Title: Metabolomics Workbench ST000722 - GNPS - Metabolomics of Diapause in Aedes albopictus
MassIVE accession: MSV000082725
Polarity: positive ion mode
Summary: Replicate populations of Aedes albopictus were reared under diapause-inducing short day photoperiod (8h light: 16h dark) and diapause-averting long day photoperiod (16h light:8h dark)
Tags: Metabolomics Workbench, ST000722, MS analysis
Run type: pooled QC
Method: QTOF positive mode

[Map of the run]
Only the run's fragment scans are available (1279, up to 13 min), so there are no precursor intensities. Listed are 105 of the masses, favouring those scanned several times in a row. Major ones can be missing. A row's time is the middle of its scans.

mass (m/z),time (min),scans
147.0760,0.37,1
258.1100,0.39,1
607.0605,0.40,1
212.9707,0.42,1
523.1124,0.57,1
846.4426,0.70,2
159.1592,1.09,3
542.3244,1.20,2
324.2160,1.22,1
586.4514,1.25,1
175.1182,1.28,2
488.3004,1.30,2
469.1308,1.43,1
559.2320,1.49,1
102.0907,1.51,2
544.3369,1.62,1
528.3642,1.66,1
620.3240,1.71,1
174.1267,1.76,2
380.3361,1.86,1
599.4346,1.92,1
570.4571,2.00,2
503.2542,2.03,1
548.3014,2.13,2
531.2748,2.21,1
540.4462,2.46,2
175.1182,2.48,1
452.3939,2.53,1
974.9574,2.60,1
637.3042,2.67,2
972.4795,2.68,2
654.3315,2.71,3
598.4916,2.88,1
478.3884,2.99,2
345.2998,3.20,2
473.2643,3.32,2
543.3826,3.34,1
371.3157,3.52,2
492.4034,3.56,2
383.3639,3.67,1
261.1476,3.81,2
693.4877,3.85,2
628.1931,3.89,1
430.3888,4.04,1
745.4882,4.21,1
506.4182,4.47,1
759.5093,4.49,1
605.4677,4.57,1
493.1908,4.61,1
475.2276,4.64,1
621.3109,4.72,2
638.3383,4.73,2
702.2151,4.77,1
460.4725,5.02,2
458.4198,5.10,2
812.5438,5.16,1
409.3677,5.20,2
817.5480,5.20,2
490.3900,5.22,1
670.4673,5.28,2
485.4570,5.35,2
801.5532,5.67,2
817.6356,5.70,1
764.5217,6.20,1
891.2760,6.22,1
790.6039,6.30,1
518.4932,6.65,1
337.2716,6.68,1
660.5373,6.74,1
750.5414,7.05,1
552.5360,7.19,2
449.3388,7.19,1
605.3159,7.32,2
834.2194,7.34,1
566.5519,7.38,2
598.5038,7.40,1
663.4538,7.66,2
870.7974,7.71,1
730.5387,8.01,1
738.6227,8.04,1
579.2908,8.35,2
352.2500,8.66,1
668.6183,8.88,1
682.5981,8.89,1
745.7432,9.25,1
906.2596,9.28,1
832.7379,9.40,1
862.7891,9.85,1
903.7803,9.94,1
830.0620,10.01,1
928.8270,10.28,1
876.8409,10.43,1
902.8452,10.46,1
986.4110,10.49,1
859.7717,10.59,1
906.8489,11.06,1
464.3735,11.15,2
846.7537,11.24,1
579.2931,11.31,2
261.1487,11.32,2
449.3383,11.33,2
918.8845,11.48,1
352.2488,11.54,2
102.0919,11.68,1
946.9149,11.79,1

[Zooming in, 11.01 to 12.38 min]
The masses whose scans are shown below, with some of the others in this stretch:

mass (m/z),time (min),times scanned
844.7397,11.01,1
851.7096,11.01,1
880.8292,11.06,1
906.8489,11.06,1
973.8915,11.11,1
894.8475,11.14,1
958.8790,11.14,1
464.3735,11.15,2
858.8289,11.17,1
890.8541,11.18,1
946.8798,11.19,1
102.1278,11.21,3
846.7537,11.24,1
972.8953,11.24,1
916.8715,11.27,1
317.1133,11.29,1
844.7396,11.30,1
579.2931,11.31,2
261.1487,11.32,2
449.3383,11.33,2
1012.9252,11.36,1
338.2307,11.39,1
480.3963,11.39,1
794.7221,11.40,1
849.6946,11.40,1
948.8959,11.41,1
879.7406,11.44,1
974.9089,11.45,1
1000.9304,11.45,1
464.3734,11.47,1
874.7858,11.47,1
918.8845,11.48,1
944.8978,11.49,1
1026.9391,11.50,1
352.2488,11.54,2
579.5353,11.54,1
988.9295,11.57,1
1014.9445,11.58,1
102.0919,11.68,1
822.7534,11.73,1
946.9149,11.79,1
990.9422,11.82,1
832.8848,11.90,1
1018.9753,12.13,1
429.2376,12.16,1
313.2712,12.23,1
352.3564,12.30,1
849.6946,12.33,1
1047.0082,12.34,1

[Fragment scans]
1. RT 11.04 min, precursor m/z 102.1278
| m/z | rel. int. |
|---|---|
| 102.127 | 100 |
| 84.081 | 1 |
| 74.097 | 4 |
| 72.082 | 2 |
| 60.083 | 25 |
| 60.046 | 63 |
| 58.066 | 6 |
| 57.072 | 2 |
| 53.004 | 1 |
Ion formula probably C6H16N+. Possibly formed in the source.

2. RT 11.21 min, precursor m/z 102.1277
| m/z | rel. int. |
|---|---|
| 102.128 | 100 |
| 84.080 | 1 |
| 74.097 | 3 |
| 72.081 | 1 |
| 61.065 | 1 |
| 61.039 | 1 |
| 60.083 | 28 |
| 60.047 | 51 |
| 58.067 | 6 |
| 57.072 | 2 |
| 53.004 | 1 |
Ion formula probably C6H16N+.

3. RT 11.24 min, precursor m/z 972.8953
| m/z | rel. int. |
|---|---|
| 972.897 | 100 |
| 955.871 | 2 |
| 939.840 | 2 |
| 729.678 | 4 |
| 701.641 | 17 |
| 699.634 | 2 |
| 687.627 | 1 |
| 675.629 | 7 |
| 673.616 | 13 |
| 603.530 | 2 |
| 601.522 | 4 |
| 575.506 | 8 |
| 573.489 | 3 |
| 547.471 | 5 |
[M+NH4]+ of TG 59:3, C62H114O6 (rule-based lipid annotation). Sum composition; the individual chains are not resolved.
Peak formulas, by exact mass:
  547.471 C35H63O4+
  573.489 C37H65O4+
  575.506 C37H67O4+
  601.522 C39H69O4+
  603.530 C39H71O4+
  673.616 C44H81O4+
  675.629 C44H83O4+
  687.627 C45H83O4+
  701.641 C46H85O4+
  729.678 C48H89O4+
  955.871 C62H115O6+
  972.897 C62H118NO6+ (precursor)

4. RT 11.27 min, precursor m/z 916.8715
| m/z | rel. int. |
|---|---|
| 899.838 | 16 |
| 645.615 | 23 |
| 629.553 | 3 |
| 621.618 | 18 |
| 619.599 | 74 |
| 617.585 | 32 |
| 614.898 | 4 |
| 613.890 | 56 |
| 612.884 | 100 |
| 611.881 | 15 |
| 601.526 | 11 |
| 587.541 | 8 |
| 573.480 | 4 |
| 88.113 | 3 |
Ion formula C59H114NO5+; adduct and structure open.

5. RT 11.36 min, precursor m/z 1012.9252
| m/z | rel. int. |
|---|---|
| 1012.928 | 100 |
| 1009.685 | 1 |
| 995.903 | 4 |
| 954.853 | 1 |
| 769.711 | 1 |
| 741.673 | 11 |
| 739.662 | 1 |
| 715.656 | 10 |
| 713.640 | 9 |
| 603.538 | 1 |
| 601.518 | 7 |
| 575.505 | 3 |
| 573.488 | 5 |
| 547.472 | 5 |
Lipid: TG 62:4 (C65H118O6, [M+NH4]+). Only the total of carbons and double bonds is known.
Peak formulas, by exact mass:
  573.488 C37H65O4+
  575.505 C37H67O4+
  601.518 C39H69O4+
  603.538 C39H71O4+
  713.640 C47H85O4+
  715.656 C47H87O4+
  739.662 C49H87O4+
  741.673 C49H89O4+
  769.711 C51H93O4+
  954.853 C61H112NO6+
  995.903 C65H119O6+
  1012.928 C65H122NO6+ (precursor)

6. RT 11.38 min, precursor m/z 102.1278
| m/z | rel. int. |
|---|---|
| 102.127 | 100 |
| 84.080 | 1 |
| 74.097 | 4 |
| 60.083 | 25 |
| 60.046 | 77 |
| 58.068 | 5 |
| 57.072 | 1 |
Ion formula probably C6H16N+. Possibly formed in the source.

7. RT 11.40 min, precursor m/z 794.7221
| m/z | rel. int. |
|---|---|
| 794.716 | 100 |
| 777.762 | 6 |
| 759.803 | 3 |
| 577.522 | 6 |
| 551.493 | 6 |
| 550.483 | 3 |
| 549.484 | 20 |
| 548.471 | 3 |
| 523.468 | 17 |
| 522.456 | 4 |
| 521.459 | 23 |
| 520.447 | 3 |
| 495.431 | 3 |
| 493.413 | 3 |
Ion formula C49H96NO6+; adduct and structure open. Estimated probability 0.98.
Peak formulas, by exact mass:
  521.459 C33H61O4+
  523.468 C33H63O4+
  549.484 C35H65O4+
  550.483 C34H64NO4+
  577.522 C37H69O4+
  794.716 C49H96NO6+ (precursor)

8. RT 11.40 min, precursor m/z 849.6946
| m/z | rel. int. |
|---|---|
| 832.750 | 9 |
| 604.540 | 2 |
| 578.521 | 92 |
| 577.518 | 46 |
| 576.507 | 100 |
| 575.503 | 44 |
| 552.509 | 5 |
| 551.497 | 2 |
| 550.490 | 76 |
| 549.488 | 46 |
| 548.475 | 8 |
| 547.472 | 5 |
Ion formula probably C53H94NaO6+.

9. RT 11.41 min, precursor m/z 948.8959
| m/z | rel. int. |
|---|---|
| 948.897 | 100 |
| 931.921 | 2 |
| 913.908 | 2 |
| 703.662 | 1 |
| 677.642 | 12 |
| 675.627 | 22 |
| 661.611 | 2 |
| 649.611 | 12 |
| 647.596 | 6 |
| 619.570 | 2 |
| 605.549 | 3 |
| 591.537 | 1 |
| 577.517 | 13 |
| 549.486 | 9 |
triacylglycerol; TG 57:1; C60H114O6; [M+NH4]+.
Peak formulas, by exact mass:
  549.486 C35H65O4+
  577.517 C37H69O4+
  591.537 C38H71O4+
  605.549 C39H73O4+
  619.570 C40H75O4+
  647.596 C42H79O4+
  649.611 C42H81O4+
  661.611 C43H81O4+
  675.627 C44H83O4+
  677.642 C44H85O4+
  703.662 C46H87O4+
  948.897 C60H118NO6+ (precursor)

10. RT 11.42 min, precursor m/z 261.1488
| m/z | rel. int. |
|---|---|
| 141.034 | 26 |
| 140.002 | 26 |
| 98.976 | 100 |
Ion formula probably C16H21O3+.

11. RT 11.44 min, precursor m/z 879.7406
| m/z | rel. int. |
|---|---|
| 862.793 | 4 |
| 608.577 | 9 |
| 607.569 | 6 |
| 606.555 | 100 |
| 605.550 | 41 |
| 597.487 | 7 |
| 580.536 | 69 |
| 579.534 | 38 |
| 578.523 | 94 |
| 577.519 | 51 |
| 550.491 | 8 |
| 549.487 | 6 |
Ion formula probably C55H100NaO6+.
Peak formulas, by exact mass:
  607.569 C39H75O4+

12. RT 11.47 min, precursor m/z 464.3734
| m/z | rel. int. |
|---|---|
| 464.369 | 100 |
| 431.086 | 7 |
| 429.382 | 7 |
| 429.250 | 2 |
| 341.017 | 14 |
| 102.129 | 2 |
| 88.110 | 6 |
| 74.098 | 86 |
Ion formula probably C28H50NO4+. Estimated probability 0.76.
Peak formulas, by exact mass:
  74.098 C4H12N+
  464.369 C28H50NO4+ (precursor)

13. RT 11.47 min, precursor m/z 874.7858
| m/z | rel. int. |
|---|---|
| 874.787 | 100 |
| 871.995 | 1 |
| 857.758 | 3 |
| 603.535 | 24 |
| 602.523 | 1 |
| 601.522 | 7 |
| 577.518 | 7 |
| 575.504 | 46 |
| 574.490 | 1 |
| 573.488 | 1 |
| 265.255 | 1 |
Lipid: TG 52:3 (C55H100O6, [M+NH4]+).
Peak formulas, by exact mass:
  575.504 C37H67O4+
  577.518 C37H69O4+
  601.522 C39H69O4+
  603.535 C39H71O4+
  857.758 C55H101O6+
  874.787 C55H104NO6+ (precursor)

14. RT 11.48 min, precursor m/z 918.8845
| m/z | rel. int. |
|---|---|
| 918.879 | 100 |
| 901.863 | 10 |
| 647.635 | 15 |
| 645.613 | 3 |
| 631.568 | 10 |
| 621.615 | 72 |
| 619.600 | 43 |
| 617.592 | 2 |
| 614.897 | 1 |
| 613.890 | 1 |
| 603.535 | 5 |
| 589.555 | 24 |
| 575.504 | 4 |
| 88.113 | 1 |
Ion formula probably C59H116NO5+.
Peak formulas, by exact mass:
  589.555 C39H73O3+
  619.600 C41H79O3+
  621.615 C41H81O3+
  647.635 C43H83O3+
  901.863 C59H113O5+
  918.879 C59H116NO5+ (precursor)

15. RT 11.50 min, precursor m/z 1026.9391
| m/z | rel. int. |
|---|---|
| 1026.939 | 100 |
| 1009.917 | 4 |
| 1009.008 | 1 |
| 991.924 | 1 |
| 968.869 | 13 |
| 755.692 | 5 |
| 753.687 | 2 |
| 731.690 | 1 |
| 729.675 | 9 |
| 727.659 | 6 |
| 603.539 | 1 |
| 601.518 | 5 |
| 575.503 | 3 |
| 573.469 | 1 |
Ion formula C66H124NO6+; adduct and structure open. Estimated probability 0.91. Class: Glycerolipids.
Peak formulas, by exact mass:
  575.503 C37H67O4+
  601.518 C39H69O4+
  603.539 C39H71O4+
  727.659 C48H87O4+
  729.675 C48H89O4+
  731.690 C48H91O4+
  755.692 C50H91O4+
  968.869 C62H114NO6+
  1009.917 C66H121O6+
  1026.939 C66H124NO6+ (precursor)

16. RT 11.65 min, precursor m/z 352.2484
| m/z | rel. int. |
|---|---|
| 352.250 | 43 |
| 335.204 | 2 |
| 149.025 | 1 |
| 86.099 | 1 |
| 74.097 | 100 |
Ion formula C20H34NO4+; adduct and structure open. Estimated probability 0.95.
Peak formulas, by exact mass:
  74.097 C4H12N+
  352.250 C20H34NO4+ (precursor)

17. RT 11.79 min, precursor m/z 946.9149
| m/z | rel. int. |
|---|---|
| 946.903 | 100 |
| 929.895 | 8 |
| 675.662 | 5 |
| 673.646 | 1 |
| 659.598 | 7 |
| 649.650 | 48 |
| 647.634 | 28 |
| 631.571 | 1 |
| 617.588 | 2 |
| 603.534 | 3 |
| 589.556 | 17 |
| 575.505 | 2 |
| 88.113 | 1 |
Ion formula probably C61H120NO5+.
Peak formulas, by exact mass:
  589.556 C39H73O3+
  617.588 C41H77O3+
  647.634 C43H83O3+
  649.650 C43H85O3+
  675.662 C45H87O3+
  929.895 C61H117O5+

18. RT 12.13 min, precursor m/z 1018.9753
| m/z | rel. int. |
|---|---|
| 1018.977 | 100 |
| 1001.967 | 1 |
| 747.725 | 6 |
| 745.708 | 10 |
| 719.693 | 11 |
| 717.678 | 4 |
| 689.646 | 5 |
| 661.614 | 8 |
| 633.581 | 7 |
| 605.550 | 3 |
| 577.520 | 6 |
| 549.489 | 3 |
Level 3: TG 62:1 | C65H124O6 | [M+NH4]+. Only the total of carbons and double bonds is known.
Peak formulas, by exact mass:
  577.520 C37H69O4+
  605.550 C39H73O4+
  633.581 C41H77O4+
  661.614 C43H81O4+
  689.646 C45H85O4+
  717.678 C47H89O4+
  719.693 C47H91O4+
  745.708 C49H93O4+
  747.725 C49H95O4+
  1018.977 C65H128NO6+ (precursor)

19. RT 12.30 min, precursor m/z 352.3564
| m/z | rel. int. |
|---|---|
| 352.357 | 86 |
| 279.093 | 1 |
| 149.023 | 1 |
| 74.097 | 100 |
Ion formula C23H46NO+; adduct and structure open. Estimated probability 0.93. Class: Fatty Acyls.
Peak formulas, by exact mass:
  74.097 C4H12N+
  352.357 C23H46NO+ (precursor)

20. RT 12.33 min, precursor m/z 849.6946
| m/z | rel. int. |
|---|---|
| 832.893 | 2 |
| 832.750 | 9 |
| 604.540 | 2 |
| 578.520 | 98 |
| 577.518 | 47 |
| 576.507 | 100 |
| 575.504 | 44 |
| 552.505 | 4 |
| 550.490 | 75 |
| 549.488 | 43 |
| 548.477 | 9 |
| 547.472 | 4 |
Ion formula probably C53H94NaO6+.

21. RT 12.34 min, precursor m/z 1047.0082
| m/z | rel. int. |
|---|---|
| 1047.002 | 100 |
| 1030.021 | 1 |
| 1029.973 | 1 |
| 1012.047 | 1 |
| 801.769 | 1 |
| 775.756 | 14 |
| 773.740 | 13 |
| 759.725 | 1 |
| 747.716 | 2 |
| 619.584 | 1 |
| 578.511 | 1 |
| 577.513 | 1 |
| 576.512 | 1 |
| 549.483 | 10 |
Ion formula probably C67H132NO6+.
Peak formulas, by exact mass:
  578.511 C36H68NO4+
  747.716 C49H95O4+
  759.725 C50H95O4+
  773.740 C51H97O4+
  775.756 C51H99O4+
  801.769 C53H101O4+
  1029.973 C67H129O6+
  1047.002 C67H132NO6+ (precursor)

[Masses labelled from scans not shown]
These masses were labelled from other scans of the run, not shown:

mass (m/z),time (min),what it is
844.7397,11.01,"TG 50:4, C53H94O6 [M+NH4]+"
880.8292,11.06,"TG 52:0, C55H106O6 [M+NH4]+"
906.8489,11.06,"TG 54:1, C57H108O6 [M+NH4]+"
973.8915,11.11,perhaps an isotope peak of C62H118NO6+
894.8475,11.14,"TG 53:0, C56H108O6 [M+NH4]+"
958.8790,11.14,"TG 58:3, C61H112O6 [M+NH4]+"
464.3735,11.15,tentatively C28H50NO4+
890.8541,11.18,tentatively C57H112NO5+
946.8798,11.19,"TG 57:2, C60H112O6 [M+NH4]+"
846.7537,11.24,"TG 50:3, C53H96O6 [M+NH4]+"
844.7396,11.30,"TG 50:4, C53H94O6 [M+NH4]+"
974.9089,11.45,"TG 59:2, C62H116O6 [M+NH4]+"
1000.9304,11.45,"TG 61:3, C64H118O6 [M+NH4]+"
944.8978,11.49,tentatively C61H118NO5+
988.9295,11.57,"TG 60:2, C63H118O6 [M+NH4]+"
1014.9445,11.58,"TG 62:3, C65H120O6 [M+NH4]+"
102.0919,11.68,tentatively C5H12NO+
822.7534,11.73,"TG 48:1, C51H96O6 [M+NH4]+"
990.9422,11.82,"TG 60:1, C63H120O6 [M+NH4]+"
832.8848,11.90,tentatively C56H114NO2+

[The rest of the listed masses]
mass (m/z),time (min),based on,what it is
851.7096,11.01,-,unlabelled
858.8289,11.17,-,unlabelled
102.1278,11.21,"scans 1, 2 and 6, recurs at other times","tentatively C6H16N+ (perhaps background, or a peak's tail)"
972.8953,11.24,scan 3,"TG 59:3, C62H114O6 [M+NH4]+"
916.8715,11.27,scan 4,probably C59H114NO5+
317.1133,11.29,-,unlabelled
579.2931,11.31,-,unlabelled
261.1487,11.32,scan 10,tentatively C16H21O3+
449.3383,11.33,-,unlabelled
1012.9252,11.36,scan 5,"TG 62:4, C65H118O6 [M+NH4]+"
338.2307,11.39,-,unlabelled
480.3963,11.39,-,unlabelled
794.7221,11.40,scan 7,C49H96NO6+
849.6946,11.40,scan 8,tentatively C53H94NaO6+
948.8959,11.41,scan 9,"TG 57:1, C60H114O6 [M+NH4]+"
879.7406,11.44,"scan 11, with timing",probably [M+Na]+ of the molecule that gives 874.7858 (TG 52:3)
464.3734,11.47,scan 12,tentatively C28H50NO4+
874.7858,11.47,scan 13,"TG 52:3, C55H100O6 [M+NH4]+"
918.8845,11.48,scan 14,tentatively C59H116NO5+
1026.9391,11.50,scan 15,C66H124NO6+
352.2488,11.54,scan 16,C20H34NO4+
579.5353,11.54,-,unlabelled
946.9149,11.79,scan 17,tentatively C61H120NO5+
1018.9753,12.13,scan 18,"TG 62:1, C65H124O6 [M+NH4]+"
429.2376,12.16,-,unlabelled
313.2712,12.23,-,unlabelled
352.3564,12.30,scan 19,C23H46NO+
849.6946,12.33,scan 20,tentatively C53H94NaO6+
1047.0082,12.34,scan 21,tentatively C67H132NO6+

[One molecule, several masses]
- At 11.47 min, 2 masses probably come from one molecule, TG 52:3 (C55H100O6): 874.7858 [M+NH4]+ and 879.7406 [M+Na]+.